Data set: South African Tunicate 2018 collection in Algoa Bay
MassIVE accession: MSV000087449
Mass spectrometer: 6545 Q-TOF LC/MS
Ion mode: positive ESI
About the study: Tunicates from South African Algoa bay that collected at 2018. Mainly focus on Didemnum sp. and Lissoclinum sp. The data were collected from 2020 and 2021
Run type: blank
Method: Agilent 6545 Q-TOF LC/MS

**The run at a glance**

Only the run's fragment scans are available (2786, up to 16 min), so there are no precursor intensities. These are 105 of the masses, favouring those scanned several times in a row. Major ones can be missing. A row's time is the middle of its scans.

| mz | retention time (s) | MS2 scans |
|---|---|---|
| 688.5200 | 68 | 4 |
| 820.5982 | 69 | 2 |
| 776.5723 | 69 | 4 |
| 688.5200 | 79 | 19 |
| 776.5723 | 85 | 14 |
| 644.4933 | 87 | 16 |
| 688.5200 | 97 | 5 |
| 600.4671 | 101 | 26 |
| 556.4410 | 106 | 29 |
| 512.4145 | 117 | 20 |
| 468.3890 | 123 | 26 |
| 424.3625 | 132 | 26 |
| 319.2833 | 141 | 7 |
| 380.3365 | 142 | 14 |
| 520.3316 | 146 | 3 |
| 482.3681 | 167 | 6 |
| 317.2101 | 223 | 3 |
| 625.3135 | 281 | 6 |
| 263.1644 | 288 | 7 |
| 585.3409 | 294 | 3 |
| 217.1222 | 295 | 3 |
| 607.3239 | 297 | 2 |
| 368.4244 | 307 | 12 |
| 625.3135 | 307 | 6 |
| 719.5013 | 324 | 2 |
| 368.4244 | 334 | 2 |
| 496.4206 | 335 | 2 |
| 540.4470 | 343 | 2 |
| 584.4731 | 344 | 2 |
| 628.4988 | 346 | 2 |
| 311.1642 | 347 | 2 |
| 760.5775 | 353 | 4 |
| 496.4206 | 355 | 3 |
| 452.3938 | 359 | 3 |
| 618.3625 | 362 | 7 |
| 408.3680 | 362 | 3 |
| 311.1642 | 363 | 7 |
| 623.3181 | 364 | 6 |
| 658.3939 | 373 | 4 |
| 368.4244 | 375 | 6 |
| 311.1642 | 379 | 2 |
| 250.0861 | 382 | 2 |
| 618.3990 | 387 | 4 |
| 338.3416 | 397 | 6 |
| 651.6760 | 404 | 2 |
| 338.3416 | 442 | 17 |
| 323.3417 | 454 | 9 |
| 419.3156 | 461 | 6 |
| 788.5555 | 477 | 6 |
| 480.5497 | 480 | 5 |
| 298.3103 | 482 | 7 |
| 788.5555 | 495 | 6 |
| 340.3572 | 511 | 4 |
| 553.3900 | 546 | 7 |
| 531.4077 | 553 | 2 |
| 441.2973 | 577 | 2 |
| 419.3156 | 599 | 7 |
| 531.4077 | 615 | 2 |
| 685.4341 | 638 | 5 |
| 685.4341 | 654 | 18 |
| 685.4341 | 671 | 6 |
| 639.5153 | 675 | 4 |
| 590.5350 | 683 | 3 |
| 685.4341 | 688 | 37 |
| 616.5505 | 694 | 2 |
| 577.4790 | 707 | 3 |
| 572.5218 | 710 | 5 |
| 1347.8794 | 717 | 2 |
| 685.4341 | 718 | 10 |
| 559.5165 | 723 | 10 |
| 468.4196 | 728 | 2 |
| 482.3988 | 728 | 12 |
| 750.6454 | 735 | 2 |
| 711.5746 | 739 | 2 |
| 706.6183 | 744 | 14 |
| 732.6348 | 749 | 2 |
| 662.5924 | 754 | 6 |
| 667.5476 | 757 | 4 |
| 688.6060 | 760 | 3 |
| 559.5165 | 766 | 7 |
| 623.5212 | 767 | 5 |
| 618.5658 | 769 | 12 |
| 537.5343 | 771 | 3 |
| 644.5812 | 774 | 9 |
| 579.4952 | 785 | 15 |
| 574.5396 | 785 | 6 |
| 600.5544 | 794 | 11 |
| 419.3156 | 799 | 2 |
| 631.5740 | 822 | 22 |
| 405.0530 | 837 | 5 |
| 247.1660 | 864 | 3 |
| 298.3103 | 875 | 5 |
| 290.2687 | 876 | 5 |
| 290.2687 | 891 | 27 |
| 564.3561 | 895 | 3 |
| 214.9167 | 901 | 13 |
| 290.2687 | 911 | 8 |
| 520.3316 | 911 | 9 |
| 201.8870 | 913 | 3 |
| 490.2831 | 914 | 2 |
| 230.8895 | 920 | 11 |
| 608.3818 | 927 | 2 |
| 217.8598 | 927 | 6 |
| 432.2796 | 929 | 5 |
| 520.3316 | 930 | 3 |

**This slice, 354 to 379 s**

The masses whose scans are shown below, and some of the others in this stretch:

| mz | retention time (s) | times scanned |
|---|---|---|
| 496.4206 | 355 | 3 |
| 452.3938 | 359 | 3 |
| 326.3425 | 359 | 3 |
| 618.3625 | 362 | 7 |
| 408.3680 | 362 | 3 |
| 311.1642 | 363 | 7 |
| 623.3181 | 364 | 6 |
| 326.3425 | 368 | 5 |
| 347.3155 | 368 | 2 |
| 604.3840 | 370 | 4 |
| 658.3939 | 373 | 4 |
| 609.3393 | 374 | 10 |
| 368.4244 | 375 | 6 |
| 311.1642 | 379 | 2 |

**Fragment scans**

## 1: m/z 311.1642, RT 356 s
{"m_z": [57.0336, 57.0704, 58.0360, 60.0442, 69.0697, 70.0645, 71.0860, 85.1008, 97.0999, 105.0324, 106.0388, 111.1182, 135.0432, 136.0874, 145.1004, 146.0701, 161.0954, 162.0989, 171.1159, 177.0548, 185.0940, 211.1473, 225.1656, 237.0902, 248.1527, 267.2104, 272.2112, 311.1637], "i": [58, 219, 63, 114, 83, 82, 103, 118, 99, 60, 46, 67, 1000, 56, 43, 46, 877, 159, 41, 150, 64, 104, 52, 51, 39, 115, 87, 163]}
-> Ion formula C20H23O3+; adduct and structure open. Likely class: Linear 1,3-diarylpropanoids.

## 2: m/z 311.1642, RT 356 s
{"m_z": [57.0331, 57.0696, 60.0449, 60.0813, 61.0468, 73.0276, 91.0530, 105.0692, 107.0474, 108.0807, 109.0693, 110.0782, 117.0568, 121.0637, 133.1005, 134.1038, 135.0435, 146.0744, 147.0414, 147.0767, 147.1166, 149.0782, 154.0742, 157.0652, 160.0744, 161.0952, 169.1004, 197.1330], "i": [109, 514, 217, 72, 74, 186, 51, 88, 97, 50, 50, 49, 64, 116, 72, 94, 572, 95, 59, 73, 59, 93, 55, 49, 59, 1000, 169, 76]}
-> Tentatively Avobenzone, COc1ccc(C(=O)CC(=O)c2ccc(C(C)(C)C)cc2)cc1 (C20H22O3, [M+H]+). Likely class: Linear 1,3-diarylpropanoids.
Candidates for C20H22O3 [M+H]+, with the chance of each:
Avobenzone, COc1ccc(C(=O)CC(=O)c2ccc(C(C)(C)C)cc2)cc1 62%
none of these 38%

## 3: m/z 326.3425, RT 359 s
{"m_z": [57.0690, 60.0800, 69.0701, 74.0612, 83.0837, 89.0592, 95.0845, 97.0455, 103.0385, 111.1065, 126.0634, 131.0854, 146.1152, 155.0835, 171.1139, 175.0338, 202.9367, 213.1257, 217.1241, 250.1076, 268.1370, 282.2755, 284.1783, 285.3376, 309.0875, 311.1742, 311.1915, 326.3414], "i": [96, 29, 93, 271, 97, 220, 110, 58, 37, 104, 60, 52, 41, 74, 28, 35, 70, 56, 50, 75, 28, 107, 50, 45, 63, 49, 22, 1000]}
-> Ion formula C21H44NO+; adduct and structure open. A better scan would help confirm this.

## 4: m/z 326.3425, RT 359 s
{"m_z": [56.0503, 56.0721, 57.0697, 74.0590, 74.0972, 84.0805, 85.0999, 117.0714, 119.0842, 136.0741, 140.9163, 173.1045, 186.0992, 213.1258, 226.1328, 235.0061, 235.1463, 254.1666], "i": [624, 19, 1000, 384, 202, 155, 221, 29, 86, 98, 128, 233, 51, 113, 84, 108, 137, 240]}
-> Ion formula C21H44NO+; adduct and structure open. A better scan would help confirm this.

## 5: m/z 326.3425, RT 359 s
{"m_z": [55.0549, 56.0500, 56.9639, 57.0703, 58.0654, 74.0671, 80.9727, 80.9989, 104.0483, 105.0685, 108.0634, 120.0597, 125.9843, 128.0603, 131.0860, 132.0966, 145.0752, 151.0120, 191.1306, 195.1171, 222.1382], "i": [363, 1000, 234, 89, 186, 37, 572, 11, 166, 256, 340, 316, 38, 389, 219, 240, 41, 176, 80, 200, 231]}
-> Ion formula C21H44NO+; adduct and structure open. A better scan would help confirm this. Much of the strong signal is not assigned to this ion.

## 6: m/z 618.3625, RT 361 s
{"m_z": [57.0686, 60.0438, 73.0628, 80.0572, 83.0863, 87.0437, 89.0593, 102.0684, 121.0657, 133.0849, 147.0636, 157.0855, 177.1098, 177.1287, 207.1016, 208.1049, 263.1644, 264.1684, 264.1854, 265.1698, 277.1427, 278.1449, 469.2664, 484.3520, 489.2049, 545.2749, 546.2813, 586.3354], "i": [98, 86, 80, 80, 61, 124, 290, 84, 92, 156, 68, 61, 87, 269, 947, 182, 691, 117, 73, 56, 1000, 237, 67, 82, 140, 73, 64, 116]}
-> Best ion formula, uncertain: C34H52NO9+. Another ion of the same compound would help confirm this.

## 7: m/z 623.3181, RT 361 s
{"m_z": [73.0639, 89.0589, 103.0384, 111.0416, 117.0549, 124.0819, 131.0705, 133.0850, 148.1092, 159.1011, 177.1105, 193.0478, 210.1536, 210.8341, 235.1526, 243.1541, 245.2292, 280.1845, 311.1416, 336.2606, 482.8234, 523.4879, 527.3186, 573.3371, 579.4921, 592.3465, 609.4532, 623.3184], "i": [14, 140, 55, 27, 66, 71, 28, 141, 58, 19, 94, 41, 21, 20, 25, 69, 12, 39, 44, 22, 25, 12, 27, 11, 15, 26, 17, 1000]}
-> Best ion formula, uncertain: C34H48NaO9+. A better scan would help confirm this.

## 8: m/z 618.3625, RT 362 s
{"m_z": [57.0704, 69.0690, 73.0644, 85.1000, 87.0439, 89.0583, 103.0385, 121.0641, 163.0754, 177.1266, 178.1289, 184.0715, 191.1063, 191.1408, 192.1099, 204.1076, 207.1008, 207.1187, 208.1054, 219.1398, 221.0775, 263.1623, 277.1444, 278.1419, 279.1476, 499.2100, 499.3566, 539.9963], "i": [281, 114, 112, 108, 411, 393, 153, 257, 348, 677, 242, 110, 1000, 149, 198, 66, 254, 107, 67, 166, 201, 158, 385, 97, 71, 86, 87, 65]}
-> Best ion formula, uncertain: C34H52NO9+. Another ion of the same compound would help confirm this.

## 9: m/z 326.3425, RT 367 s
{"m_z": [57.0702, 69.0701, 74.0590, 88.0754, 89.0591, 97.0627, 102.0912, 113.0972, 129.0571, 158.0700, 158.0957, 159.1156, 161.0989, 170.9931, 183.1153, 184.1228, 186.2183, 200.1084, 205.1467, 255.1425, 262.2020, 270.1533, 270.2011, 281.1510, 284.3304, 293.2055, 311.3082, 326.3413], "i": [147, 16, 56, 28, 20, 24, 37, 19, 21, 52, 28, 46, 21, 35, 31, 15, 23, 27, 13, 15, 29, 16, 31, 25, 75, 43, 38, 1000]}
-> Best ion formula, uncertain: C21H44NO+.

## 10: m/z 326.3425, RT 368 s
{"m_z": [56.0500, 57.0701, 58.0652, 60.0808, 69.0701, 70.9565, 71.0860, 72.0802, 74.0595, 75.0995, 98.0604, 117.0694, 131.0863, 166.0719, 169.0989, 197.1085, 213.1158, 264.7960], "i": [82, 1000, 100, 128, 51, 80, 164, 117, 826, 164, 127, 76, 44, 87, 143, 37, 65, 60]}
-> Ion formula C21H44NO+; adduct and structure open.

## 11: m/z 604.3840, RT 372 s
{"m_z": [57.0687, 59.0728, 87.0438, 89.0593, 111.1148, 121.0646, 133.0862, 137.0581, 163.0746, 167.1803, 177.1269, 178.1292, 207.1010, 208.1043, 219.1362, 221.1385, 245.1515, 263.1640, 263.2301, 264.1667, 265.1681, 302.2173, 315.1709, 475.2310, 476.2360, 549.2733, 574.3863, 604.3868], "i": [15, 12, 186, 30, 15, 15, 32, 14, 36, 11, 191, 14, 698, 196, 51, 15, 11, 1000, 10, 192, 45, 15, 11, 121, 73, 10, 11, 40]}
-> [M+NH4]+ of C34H50O8, probably Cc1cc(CCC(=O)OCCOCCOCCOC(=O)CCc2cc(C)c(O)c(C(C)(C)C)c2)cc(C(C)(C)C)c1O.
Candidates for C34H50O8 [M+NH4]+, with the chance of each:
Cc1cc(CCC(=O)OCCOCCOCCOC(=O)CCc2cc(C)c(O)c(C(C)(C)C)c2)cc(C(C)(C)C)c1O 74%
Cc1cc(O)c(C(C)(C)C)cc1CCC(=O)OCCOCCOCCOC(=O)CCc1cc(C(C)(C)C)c(O)cc1C 5%
none of these 21%

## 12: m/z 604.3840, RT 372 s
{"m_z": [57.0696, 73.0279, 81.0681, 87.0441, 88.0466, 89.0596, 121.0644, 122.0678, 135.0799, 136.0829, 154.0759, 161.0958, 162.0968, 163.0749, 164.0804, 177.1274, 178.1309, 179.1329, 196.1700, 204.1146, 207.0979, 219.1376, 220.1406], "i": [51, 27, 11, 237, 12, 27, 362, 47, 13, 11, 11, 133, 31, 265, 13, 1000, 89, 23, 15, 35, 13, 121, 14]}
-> [M+NH4]+ of C34H50O8, probably Cc1cc(CCC(=O)OCCOCCOCCOC(=O)CCc2cc(C)c(O)c(C(C)(C)C)c2)cc(C(C)(C)C)c1O.
Candidates for C34H50O8 [M+NH4]+, with the chance of each:
Cc1cc(CCC(=O)OCCOCCOCCOC(=O)CCc2cc(C)c(O)c(C(C)(C)C)c2)cc(C(C)(C)C)c1O 72%
Cc1cc(CCC(=O)OCCOCCOCCOC(=O)CCc2cc(C)c(O)c(C(C)(C)C)c2)cc(CC(C)C)c1O 3%
none of these 25%

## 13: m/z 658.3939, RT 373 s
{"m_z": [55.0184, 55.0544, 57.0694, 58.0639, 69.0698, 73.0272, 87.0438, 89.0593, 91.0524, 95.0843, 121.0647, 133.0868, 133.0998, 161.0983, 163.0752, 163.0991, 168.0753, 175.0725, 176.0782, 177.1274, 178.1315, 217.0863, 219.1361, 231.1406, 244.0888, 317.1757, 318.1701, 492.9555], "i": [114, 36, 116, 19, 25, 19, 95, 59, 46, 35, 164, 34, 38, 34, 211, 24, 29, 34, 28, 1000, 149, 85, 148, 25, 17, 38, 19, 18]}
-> By mass alone: 89.0593 C4H9O2+, 87.0438 C4H7O2+, 57.0694 C4H9+, 55.0184 C3H3O+.

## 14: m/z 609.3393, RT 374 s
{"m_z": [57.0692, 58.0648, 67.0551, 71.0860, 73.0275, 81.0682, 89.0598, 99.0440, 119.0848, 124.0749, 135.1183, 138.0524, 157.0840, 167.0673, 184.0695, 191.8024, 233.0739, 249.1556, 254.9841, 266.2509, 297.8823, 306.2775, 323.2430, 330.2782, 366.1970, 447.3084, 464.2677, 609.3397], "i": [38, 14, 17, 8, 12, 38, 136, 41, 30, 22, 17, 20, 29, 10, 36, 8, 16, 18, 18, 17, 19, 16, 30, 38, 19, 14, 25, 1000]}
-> Best ion formula, uncertain: C34H50NaO8+.

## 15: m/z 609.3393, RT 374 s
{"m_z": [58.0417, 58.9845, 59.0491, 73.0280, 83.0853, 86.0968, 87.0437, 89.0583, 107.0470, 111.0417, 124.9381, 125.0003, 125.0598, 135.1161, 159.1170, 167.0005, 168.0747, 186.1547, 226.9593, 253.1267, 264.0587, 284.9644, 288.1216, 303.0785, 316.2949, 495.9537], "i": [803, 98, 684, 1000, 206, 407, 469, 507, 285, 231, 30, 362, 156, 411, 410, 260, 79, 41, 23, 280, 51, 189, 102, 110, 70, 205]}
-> By mass alone: 159.1170 C12H15+, 135.1161 C10H15+, 87.0437 C4H7O2+, 73.0280 C3H5O2+, 59.0491 C3H7O+.

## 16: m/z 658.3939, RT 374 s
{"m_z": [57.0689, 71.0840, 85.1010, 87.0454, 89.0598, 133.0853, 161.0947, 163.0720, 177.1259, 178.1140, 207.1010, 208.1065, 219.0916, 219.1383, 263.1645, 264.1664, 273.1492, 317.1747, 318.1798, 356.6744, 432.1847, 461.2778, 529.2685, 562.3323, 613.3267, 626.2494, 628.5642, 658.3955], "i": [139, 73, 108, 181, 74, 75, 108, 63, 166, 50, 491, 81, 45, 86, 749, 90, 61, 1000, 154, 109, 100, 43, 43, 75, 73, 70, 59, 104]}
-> By mass alone: 89.0598 C4H9O2+, 85.1010 C6H13+.

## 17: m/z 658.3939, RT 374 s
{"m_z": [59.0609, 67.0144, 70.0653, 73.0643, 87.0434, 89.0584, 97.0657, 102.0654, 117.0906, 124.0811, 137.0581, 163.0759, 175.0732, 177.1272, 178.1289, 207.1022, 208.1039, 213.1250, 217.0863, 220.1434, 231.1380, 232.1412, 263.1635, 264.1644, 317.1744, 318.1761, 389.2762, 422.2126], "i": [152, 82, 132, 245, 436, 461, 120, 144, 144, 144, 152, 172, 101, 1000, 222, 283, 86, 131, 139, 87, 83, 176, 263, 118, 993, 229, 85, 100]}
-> By mass alone: 102.0654 C3H8N3O+, 87.0434 C4H7O2+, 70.0653 C4H8N+, 59.0609 C2H7N2+.

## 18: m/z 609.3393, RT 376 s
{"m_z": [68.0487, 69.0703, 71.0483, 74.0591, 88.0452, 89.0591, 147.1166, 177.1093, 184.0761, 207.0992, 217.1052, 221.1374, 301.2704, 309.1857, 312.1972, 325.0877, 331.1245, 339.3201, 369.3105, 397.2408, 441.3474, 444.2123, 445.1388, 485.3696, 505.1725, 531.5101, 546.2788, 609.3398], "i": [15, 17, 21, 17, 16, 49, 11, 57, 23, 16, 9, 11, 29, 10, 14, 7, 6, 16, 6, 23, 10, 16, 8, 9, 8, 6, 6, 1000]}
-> By mass alone: 147.1166 C11H15+, 89.0591 C4H9O2+, 74.0591 C3H8NO+, 69.0703 C5H9+, 68.0487 C4H6N+.

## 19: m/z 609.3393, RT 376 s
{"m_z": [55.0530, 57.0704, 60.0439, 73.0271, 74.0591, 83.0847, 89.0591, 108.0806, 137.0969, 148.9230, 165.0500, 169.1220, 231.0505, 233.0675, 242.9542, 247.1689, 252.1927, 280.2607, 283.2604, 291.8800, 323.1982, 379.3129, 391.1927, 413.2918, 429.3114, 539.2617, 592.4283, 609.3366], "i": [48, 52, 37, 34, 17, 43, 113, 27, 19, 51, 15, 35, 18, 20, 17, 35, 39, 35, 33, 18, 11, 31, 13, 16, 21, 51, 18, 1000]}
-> Best ion formula, uncertain: C34H50NaO8+. A better scan would help confirm this.

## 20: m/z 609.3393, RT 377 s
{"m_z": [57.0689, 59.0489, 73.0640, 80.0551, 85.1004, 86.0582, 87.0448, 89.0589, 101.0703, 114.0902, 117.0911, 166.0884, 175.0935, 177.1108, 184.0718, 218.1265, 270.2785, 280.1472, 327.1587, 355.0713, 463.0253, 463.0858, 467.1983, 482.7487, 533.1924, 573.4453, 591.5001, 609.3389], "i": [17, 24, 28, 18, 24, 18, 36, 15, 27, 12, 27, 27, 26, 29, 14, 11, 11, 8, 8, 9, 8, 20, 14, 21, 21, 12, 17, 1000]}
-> By mass alone: 117.0911 C6H13O2+, 101.0703 C4H9N2O+, 87.0448 C4H7O2+, 85.1004 C6H13+, 59.0489 C3H7O+.

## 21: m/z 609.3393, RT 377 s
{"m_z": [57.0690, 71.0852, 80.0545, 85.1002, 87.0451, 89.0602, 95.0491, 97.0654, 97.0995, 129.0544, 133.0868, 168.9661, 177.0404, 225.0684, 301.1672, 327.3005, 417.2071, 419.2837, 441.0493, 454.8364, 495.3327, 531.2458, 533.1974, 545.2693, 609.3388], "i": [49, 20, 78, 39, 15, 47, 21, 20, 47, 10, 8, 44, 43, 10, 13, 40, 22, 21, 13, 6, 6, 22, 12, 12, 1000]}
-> Best ion formula, uncertain: C34H50NaO8+. A better scan would help confirm this.

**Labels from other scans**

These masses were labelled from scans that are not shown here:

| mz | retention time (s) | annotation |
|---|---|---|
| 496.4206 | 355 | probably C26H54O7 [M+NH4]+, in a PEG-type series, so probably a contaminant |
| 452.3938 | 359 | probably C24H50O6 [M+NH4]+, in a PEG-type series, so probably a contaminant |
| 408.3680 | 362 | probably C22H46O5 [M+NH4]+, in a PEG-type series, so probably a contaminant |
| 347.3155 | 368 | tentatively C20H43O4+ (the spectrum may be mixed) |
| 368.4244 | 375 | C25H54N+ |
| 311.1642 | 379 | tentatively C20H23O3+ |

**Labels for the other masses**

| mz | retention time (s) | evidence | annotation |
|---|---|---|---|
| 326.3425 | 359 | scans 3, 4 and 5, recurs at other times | probably C21H44NO+ (perhaps background, or a peak's tail) |
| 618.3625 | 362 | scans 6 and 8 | tentatively C34H52NO9+ |
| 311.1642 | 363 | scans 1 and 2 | tentatively Avobenzone, C20H22O3 [M+H]+ |
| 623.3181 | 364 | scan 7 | tentatively C34H48NaO9+ |
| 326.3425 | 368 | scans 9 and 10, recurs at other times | tentatively C21H44NO+ (perhaps background, or a peak's tail) |
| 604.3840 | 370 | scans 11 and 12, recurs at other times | likely Cc1cc(CCC(=O)OCCOCCOCCOC(=O)CCc2cc(C)c(O)c(C(C)(C)C)c2)cc(C(C)(C)C)c1O, C34H50O8 [M+NH4]+, usually a lab contaminant (perhaps background, or a peak's tail) |
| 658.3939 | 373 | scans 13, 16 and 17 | unlabelled |
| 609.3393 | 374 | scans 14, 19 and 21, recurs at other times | tentatively C34H50NaO8+ (perhaps background, or a peak's tail) |